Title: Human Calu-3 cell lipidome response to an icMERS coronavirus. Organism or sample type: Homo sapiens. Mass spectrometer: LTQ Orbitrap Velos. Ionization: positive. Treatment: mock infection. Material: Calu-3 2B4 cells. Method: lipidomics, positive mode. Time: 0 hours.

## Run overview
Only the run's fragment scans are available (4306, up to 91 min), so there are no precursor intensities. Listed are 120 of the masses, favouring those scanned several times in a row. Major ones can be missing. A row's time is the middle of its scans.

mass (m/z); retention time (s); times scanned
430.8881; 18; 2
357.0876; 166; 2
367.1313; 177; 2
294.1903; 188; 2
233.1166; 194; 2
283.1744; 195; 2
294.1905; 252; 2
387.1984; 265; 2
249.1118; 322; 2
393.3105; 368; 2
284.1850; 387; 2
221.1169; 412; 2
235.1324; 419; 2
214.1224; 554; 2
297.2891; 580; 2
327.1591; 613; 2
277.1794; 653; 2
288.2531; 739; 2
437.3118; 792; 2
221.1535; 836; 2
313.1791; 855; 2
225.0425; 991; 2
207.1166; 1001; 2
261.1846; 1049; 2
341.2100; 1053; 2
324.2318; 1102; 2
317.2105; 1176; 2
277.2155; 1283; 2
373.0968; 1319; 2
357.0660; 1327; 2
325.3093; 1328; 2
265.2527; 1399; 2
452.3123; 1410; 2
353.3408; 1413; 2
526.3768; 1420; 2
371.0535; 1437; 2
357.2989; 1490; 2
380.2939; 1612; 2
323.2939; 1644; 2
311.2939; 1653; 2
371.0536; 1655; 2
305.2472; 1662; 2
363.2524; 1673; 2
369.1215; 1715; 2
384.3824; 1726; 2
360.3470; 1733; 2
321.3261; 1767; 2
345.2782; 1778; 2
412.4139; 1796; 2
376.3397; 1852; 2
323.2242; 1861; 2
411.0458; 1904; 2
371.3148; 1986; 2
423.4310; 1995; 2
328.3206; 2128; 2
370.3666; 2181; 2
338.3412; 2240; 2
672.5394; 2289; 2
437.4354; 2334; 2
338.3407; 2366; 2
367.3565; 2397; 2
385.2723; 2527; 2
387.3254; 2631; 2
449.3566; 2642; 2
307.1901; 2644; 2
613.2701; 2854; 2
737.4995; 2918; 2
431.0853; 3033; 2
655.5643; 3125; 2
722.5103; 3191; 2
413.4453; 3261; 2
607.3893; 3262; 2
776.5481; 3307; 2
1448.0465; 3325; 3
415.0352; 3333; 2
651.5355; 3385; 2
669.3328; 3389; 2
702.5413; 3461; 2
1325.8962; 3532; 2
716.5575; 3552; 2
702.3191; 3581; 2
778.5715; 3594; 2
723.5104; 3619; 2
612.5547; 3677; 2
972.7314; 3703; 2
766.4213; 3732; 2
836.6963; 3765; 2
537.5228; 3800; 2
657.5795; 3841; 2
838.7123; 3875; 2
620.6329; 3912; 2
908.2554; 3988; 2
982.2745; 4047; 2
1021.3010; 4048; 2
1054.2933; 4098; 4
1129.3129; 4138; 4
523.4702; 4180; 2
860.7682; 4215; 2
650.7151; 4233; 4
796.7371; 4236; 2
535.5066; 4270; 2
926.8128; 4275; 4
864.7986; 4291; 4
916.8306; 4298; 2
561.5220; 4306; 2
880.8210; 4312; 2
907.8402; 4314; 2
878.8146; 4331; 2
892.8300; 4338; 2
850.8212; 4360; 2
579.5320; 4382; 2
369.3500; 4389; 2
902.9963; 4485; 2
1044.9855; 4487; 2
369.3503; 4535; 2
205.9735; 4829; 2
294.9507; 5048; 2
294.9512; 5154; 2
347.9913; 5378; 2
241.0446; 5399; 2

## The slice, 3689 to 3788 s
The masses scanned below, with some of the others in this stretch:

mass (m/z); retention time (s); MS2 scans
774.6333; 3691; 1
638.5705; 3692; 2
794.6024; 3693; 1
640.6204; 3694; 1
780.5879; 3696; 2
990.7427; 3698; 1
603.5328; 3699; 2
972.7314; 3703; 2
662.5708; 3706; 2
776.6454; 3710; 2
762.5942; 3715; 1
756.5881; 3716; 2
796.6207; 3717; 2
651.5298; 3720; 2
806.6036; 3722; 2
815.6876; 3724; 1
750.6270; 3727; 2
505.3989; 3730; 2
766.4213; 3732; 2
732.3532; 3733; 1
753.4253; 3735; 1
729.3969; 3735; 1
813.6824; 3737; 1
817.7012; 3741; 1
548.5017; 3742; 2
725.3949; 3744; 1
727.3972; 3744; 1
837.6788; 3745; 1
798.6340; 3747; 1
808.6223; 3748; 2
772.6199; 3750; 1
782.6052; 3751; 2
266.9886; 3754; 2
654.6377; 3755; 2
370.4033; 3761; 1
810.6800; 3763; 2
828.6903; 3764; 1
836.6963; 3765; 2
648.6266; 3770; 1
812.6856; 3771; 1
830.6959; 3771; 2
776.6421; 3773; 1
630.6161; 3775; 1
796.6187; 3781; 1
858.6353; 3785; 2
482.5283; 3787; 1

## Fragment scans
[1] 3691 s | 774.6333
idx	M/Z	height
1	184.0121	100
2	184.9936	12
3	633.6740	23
A weak lead: PC O-36:1, C44H88NO7P, [M+H]+. Estimated probability 0.66.

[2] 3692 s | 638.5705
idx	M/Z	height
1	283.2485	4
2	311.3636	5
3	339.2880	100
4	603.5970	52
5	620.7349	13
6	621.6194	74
Tentative composition C39H76NO5+. This scan alone may not settle the call. Much of the strong signal is not assigned to this ion.

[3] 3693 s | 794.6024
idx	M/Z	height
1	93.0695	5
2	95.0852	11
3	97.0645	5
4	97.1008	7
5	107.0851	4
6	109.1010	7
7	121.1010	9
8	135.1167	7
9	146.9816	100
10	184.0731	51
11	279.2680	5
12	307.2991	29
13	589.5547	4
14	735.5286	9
A weak lead: PC O-36:2, C44H86NO7P, [M+Na]+. Estimated probability 0.65.
Peak assignments: 735.5286 C41H77NaO7P+ (C3H9N lost) | 307.2991 C21H39O+ | 279.2680 C19H35O+ | 146.9816 C2H5NaO4P+ | 135.1167 C10H15+ | 121.1010 C9H13+ | 109.1010 C8H13+ | 107.0851 C8H11+ | 97.1008 C7H13+ | 97.0645 C6H9O+ | 95.0852 C7H11+ | 93.0695 C7H9+

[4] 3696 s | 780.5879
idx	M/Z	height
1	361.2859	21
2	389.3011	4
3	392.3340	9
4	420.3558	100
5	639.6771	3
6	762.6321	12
Tentative composition C45H83NO7P+. This scan alone may not settle the call.

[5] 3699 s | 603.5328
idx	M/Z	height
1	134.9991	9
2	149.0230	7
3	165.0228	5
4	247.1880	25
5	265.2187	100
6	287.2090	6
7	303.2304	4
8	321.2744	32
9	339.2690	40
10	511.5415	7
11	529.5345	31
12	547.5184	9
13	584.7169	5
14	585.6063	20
Tentative composition C39H71O4+.

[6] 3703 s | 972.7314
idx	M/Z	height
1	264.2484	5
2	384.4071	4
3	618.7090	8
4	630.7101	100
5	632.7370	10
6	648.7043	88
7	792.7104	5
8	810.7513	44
Composition C54H102NO13+; not identified further. This scan alone may not settle the call.

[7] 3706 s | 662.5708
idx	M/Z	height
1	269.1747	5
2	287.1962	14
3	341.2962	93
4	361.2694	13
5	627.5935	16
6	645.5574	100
Tentative composition C41H76NO5+. This scan alone may not settle the call. Much of the strong signal is not assigned to this ion.

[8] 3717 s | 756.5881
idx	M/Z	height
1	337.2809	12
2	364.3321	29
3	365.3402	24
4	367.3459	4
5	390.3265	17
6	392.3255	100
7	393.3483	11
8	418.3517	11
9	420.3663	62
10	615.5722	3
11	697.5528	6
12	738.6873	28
Tentative composition C43H83NO7P+.

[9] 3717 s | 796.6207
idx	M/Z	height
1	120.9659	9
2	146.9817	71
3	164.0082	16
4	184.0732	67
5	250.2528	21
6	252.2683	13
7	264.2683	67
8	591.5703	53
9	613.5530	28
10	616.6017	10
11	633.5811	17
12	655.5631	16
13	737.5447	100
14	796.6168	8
Tentative composition C44H88NNaO7P+. Estimated probability 0.77. Class: Glycerophospholipids. This scan alone may not settle the call.
Peak assignments: 796.6168 precursor | 737.5447 C41H79NaO7P+ (C3H9N lost) | 264.2683 C18H34N+ | 252.2683 C17H34N+ | 250.2528 C17H32N+ | 164.0082 C2H8NNaO4P+ | 146.9817 C2H5NaO4P+

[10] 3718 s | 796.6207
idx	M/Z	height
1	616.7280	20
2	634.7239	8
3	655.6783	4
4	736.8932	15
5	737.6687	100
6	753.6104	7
Tentative composition C44H88NNaO7P+. This scan alone may not settle the call. Much of the strong signal is not assigned to this ion.

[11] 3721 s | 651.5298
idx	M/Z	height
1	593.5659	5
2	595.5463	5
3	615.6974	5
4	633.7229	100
Reads as inorganic or metal-containing ion. Estimated probability 0.65.

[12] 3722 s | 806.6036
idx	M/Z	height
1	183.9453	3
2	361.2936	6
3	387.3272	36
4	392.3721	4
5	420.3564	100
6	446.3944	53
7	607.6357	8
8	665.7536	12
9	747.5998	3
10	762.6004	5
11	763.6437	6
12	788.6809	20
Composition C47H85NO7P+; not identified further. This scan alone may not settle the call.

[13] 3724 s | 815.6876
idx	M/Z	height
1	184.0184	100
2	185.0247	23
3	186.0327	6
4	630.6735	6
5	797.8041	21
Tentative composition C47H94N2O6P+. The selected precursor is its M+2 isotope peak.

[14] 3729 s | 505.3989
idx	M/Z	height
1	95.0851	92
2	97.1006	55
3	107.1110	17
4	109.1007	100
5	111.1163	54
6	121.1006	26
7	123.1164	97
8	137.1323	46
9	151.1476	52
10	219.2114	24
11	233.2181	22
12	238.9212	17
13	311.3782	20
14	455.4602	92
Tentative composition C30H53N2O4+. This scan alone may not settle the call. Estimated probability 0.80.
Peak assignments: 219.2114 C16H27+ | 151.1476 C11H19+ | 137.1323 C10H17+ | 123.1164 C9H15+ | 121.1006 C9H13+ | 111.1163 C8H15+ | 109.1007 C8H13+ | 97.1006 C7H13+ | 95.0851 C7H11+

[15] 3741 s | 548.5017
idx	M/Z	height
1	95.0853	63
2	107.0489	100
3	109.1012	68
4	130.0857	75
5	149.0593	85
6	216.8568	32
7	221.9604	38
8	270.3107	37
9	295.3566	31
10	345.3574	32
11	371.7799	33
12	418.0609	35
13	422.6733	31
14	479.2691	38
Composition C35H66NO3+; not identified further. Estimated probability 0.97. Class: Fatty Acyls. This scan alone may not settle the call.
Peak assignments: 149.0593 C9H9O2+ | 109.1012 C8H13+ | 107.0489 C7H7O+ | 95.0853 C7H11+

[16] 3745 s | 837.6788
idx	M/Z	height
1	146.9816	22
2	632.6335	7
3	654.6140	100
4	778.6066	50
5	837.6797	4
Probably SM 42:1;O2, C47H95N2O6P, as [M+Na]+. Estimated probability 0.83.
Peak assignments: 837.6797 precursor | 778.6066 C44H86NNaO6P+ (C3H9N lost) | 146.9816 C2H5NaO4P+

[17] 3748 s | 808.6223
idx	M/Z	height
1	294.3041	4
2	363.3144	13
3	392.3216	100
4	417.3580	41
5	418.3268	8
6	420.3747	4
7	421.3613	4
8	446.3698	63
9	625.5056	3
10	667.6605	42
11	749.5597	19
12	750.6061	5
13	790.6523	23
Composition C47H87NO7P+; not identified further. This scan alone may not settle the call.

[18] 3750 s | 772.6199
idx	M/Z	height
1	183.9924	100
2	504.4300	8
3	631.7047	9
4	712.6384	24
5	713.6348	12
A weak lead: PC O-36:2, C44H86NO7P, [M+H]+. This scan alone may not settle the call. Estimated probability 0.68.
Peak assignments: 183.9924 C7H5O4P+•

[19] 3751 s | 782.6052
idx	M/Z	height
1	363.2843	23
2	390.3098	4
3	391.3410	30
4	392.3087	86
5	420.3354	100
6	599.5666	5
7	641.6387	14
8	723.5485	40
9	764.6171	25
Composition C45H85NO7P+; not identified further. Estimated probability 0.95. Class: Glycerophospholipids. This scan alone may not settle the call.

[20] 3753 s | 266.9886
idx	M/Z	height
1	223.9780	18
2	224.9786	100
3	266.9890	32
Reads as inorganic or metal-containing ion. Estimated probability 0.80.

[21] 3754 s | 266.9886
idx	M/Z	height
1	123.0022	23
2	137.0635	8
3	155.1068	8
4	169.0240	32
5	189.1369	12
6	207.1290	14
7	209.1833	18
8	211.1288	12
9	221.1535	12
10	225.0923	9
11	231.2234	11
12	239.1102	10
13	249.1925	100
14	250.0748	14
Reads as inorganic or metal-containing ion. This scan alone may not settle the call. Estimated probability 0.78.

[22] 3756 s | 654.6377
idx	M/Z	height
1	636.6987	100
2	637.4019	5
Tentative composition C41H84NO4+. Much of the strong signal is not assigned to this ion.

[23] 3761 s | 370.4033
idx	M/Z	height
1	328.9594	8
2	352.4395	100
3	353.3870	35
Composition C24H52NO+; not identified further. This scan alone may not settle the call.

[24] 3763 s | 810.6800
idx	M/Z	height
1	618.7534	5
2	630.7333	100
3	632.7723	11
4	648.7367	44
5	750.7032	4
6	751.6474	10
Composition C48H92NO8+; not identified further. This scan alone may not settle the call. Much of the strong signal is not assigned to this ion.

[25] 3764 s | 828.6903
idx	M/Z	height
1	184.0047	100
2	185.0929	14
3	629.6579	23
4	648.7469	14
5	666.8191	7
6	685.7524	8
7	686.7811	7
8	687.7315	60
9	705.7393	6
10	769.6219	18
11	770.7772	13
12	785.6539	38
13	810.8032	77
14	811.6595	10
Tentative composition C48H94NO9+. This scan alone may not settle the call.

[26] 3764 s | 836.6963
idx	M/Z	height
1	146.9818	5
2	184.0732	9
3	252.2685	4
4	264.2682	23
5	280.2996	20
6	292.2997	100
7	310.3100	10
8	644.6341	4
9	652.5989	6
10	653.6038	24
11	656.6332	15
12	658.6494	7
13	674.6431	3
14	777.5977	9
A weak lead: HexCer 44:3;O2, C50H93NO8, [M+H]+. Estimated probability 0.65.
Peak assignments: 658.6494 C44H84NO2+ | 656.6332 C44H82NO2+ | 653.6038 C41H81O5+ | 644.6341 C43H82NO2+ | 310.3100 C20H40NO+ | 292.2997 C20H38N+ | 280.2996 C19H38N+ | 264.2682 C18H34N+

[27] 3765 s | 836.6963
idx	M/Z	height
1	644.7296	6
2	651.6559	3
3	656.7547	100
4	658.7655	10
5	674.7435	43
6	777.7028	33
Composition C50H94NO8+; not identified further. This scan alone may not settle the call. Much of the strong signal is not assigned to this ion.

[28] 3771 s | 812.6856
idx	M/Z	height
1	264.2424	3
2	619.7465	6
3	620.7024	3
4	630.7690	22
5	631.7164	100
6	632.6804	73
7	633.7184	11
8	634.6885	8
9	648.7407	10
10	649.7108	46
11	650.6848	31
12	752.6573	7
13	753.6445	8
Tentative composition C48H95NO6P+. This ion alone may not settle the call. Estimated probability 0.85.

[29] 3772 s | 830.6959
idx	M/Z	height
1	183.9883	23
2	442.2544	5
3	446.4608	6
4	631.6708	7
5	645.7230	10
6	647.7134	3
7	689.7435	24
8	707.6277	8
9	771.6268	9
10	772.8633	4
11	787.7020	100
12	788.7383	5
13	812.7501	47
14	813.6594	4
Composition C48H97NO7P+; not identified further. This scan alone may not settle the call. Much of the strong signal is not assigned to this ion.

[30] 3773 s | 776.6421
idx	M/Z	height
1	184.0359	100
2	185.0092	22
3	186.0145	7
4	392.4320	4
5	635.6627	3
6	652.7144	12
A weak lead: PE O-39:1, C44H88NO7P, [M+H]+. The selected precursor is its M+2 isotope peak. Estimated probability 0.55.

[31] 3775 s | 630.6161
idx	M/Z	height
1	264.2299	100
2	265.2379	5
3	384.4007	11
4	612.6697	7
Tentative composition C42H80NO2+. This scan alone may not settle the call.

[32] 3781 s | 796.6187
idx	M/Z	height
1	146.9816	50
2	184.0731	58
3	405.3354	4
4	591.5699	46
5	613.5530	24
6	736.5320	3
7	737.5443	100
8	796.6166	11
Tentative composition C44H88NNaO7P+. Estimated probability 0.80. Class: Glycerophospholipids.
Peak assignments: 796.6166 precursor | 737.5443 C41H79NaO7P+ (C3H9N lost) | 405.3354 C26H45O3+ | 146.9816 C2H5NaO4P+

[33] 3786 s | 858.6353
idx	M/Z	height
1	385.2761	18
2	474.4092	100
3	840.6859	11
Composition C51H89NO7P+; not identified further. Estimated probability 0.96. Class: Glycerophospholipids. This scan alone may not settle the call.
Peak assignments: 474.4092 C34H52N+ | 385.2761 C28H35N+•

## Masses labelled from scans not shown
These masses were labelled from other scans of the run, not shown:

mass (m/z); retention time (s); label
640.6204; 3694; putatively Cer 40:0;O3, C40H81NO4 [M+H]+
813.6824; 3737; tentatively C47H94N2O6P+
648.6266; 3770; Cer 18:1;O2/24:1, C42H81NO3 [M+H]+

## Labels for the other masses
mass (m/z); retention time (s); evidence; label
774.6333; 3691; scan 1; tentatively PC O-36:1, C44H88NO7P [M+H]+
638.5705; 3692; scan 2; tentatively C39H76NO5+ (the spectrum may be mixed)
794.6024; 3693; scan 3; tentatively PC O-36:2, C44H86NO7P [M+Na]+
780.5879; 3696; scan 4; tentatively C45H83NO7P+
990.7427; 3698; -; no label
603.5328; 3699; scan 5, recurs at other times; tentatively C39H71O4+ (perhaps background, or a peak's tail)
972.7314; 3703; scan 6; probably C54H102NO13+
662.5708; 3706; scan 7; tentatively C41H76NO5+ (the spectrum may be mixed)
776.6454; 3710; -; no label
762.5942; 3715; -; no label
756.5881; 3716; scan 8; tentatively C43H83NO7P+
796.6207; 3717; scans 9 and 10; tentatively C44H88NNaO7P+
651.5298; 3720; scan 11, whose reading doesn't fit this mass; no label
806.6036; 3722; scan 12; probably C47H85NO7P+
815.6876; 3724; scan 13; perhaps an isotope peak of C47H94N2O6P+
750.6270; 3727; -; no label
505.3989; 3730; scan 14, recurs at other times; tentatively C30H53N2O4+ (perhaps background, or a peak's tail)
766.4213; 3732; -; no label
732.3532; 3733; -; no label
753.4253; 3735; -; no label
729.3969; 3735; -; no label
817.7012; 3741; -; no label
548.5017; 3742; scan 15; probably C35H66NO3+
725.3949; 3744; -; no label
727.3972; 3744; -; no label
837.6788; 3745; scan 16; likely SM 42:1;O2, C47H95N2O6P [M+Na]+
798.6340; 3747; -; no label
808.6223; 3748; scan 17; probably C47H87NO7P+
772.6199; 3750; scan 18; tentatively PC O-36:2, C44H86NO7P [M+H]+
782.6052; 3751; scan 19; probably C45H85NO7P+
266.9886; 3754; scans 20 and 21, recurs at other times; probably an inorganic or metal-containing ion (perhaps background, or a peak's tail)
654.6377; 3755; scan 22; tentatively C41H84NO4+ (the spectrum may be mixed)
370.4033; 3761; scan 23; probably C24H52NO+
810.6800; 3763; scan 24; probably C48H92NO8+ (the spectrum may be mixed)
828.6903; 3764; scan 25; tentatively C48H94NO9+
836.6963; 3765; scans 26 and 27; tentatively HexCer 44:3;O2, C50H93NO8 [M+H]+
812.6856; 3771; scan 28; tentatively C48H95NO6P+
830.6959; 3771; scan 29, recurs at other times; probably C48H97NO7P+ (the spectrum may be mixed) (perhaps background, or a peak's tail)
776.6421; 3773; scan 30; perhaps an isotope peak of C44H89NO7P+
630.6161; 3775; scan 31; tentatively C42H80NO2+
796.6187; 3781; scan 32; tentatively C44H88NNaO7P+
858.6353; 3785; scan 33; probably C51H89NO7P+
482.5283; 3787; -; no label